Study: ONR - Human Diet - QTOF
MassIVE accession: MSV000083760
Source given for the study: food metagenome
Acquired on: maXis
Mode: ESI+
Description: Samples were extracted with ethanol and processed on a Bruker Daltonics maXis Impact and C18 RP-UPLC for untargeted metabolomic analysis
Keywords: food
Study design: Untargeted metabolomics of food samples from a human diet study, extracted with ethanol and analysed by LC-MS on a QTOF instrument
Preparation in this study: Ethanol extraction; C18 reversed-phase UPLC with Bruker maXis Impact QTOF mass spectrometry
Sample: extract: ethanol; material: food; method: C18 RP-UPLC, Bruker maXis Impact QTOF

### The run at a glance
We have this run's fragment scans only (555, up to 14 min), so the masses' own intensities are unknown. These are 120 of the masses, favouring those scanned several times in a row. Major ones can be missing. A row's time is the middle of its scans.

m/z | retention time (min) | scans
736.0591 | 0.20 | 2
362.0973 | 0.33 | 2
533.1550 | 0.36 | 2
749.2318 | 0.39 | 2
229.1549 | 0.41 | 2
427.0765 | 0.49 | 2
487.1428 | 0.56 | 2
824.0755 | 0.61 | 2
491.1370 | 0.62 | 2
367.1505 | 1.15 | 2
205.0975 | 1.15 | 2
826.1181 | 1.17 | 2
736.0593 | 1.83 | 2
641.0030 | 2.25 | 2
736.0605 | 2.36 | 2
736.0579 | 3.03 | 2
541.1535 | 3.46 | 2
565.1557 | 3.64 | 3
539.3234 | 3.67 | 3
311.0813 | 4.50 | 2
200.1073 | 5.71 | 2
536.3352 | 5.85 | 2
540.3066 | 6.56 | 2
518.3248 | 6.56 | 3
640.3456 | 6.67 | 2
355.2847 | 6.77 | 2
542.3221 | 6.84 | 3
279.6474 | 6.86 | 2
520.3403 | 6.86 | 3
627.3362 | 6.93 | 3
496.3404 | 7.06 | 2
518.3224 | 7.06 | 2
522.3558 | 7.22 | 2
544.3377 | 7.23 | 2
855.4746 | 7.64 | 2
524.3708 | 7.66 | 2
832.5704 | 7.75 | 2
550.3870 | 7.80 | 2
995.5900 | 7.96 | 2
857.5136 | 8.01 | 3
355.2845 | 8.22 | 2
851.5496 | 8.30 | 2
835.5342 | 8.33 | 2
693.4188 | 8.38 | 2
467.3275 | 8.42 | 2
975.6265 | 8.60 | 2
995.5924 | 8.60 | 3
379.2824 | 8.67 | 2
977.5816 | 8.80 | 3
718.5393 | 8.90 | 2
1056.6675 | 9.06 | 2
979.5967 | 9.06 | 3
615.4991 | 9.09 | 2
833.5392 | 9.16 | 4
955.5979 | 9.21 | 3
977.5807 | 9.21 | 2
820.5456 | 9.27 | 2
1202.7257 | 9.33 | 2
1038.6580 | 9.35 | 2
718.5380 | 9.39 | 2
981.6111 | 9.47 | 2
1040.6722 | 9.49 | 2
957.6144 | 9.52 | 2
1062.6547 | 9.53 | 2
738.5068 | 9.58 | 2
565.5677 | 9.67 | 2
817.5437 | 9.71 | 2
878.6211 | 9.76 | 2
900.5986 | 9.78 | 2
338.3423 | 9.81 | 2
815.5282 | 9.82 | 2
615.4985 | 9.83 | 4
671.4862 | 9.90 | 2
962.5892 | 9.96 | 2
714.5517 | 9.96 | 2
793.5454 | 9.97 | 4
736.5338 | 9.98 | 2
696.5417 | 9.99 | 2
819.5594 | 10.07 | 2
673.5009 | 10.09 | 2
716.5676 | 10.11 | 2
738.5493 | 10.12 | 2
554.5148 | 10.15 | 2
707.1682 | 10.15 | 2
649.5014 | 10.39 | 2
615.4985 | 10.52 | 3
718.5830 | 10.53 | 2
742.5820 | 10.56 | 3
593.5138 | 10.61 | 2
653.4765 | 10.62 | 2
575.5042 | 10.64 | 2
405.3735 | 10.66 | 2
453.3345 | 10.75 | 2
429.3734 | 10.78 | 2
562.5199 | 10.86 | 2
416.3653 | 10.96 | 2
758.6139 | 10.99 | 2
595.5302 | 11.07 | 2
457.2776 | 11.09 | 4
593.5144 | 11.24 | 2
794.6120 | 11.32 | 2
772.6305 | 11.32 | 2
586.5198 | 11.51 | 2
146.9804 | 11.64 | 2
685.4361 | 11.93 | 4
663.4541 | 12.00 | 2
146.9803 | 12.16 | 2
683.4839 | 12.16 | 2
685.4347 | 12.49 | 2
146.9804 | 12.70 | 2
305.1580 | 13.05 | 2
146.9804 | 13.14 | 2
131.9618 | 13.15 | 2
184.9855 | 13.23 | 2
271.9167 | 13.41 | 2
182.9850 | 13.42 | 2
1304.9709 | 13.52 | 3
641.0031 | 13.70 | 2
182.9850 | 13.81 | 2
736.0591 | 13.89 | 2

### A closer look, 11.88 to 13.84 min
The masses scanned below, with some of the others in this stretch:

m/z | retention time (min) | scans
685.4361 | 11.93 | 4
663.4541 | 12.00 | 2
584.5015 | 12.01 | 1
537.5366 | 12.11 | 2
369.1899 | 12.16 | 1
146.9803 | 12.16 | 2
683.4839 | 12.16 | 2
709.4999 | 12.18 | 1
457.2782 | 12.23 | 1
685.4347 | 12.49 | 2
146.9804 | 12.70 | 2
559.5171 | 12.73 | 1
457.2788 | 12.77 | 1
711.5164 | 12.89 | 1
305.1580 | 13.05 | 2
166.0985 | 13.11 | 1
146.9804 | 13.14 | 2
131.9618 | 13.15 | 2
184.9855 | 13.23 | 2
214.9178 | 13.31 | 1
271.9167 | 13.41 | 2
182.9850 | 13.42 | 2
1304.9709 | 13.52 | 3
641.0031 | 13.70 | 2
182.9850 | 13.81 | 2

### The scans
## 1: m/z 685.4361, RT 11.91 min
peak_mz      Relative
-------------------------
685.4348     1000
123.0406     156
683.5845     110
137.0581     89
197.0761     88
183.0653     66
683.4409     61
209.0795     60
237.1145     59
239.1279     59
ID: The ion is C42H63NaO4P+. Another ion of the same compound would help confirm this.

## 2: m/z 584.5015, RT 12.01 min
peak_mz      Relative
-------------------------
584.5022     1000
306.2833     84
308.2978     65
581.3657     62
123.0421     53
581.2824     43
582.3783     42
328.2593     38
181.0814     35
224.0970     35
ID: Ion formula probably C36H67NNaO3+. Another ion of the same compound would help confirm this.

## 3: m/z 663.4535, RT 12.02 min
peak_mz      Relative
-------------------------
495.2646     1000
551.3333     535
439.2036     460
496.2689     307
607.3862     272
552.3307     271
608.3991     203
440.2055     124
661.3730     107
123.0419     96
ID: The ion is C42H64O4P+. This scan alone may not settle the call.

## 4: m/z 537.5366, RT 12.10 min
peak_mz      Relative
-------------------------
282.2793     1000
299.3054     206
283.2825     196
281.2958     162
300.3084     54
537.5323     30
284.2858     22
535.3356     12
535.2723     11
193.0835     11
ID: Fragments: 282.2793 C18H36NO+, 281.2958 C18H37N2+. [M+H]+ of C34H68N2O2; a weak lead is N-[2-(hexadecanoylamino)ethyl]hexadecanamide, CCCCCCCCCCCCCCCC(=O)NCCNC(=O)CCCCCCCCCCCCCCC or something close to it. Confidence 0.68. Class: Fatty Acyls.

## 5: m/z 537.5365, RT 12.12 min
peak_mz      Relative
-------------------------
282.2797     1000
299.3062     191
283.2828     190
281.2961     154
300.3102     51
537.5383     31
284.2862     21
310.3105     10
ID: [M+H]+ of C34H68N2O2; a weak lead is N-[2-(hexadecanoylamino)ethyl]hexadecanamide, CCCCCCCCCCCCCCCC(=O)NCCNC(=O)CCCCCCCCCCCCCCC or something close to it. Confidence 0.68. Class: Fatty Acyls.

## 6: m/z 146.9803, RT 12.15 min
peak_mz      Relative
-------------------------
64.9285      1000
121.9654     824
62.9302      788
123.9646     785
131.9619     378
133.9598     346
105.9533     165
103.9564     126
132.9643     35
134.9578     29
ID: Likely inorganic or metal-containing ion. Confidence 0.80.

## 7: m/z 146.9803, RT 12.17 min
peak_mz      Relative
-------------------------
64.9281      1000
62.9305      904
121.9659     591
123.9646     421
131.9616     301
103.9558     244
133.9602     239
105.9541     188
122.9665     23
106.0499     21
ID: Likely inorganic or metal-containing ion. Confidence 0.80.

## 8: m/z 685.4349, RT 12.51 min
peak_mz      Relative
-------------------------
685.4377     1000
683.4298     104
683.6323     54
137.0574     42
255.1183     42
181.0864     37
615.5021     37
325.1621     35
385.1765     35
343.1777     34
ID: Likely siloxane background ion. This scan alone may not settle the call. Confidence 0.70.

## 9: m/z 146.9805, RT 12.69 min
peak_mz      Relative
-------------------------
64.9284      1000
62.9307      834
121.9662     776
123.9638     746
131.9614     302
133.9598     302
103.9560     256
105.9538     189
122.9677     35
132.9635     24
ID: Likely inorganic or metal-containing ion. Confidence 0.80.

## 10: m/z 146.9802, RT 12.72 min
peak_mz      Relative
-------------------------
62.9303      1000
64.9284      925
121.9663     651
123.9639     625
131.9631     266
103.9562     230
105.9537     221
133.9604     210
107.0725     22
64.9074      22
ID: Likely inorganic or metal-containing ion. Confidence 0.80.

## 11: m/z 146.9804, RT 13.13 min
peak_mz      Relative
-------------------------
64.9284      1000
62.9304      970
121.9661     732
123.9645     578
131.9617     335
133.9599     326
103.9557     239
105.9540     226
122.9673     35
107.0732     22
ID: Likely inorganic or metal-containing ion. Confidence 0.80.

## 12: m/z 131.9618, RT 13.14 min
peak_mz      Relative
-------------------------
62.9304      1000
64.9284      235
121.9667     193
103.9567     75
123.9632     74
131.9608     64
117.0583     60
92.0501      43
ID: Likely inorganic or metal-containing ion. Confidence 0.80.

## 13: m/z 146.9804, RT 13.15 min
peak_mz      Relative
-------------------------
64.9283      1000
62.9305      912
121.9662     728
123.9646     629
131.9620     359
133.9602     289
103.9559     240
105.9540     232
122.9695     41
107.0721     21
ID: Likely inorganic or metal-containing ion. Confidence 0.80.

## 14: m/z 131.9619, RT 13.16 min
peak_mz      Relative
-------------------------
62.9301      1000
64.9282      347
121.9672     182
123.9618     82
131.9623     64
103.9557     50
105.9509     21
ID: Likely inorganic or metal-containing ion. Confidence 0.80.

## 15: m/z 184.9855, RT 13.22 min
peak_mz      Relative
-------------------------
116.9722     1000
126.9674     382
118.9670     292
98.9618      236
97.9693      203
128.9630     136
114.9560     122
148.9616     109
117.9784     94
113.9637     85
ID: Likely inorganic or metal-containing ion. Confidence 0.80.

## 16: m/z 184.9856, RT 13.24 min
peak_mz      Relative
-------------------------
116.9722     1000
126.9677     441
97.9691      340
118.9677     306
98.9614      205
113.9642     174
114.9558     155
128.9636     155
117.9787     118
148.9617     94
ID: Likely inorganic or metal-containing ion. Confidence 0.80.

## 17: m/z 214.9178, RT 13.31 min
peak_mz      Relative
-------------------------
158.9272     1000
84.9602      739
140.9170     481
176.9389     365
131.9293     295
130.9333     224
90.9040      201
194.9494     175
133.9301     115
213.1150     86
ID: Likely inorganic or metal-containing ion. Confidence 0.80.

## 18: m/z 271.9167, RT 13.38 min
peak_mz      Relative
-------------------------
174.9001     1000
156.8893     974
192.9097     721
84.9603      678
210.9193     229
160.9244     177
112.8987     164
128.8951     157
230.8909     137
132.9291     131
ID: Likely inorganic or metal-containing ion. Confidence 0.80.

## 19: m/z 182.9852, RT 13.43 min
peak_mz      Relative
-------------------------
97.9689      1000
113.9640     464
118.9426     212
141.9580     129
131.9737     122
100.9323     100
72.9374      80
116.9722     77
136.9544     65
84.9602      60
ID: Likely inorganic or metal-containing ion. Confidence 0.80.

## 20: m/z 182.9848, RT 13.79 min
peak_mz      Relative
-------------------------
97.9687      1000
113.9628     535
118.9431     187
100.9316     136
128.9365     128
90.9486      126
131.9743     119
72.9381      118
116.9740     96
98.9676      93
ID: Likely inorganic or metal-containing ion. Confidence 0.80.

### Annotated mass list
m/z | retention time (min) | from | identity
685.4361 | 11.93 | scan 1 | probably C42H63NaO4P+
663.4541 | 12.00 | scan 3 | probably C42H64O4P+
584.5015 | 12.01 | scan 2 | tentatively C36H67NNaO3+
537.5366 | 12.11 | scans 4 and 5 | tentatively N-[2-(hexadecanoylamino)ethyl]hexadecanamide or an isomer, C34H68N2O2 [M+H]+, usually a lab contaminant
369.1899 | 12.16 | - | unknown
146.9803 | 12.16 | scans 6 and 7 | probably an inorganic or metal-containing ion
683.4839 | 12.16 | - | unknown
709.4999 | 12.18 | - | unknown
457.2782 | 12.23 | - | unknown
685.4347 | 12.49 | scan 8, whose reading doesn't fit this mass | unknown
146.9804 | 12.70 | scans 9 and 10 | probably an inorganic or metal-containing ion
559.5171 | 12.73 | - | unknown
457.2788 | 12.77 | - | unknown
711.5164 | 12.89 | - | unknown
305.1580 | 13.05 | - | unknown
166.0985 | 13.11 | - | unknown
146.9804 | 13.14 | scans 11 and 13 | probably an inorganic or metal-containing ion
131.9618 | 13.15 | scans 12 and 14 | probably an inorganic or metal-containing ion
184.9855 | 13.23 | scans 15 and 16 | probably an inorganic or metal-containing ion
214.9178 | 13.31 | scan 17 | probably an inorganic or metal-containing ion
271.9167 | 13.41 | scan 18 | probably an inorganic or metal-containing ion
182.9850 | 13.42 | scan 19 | probably an inorganic or metal-containing ion
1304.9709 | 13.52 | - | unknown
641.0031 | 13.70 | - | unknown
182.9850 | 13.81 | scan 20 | probably an inorganic or metal-containing ion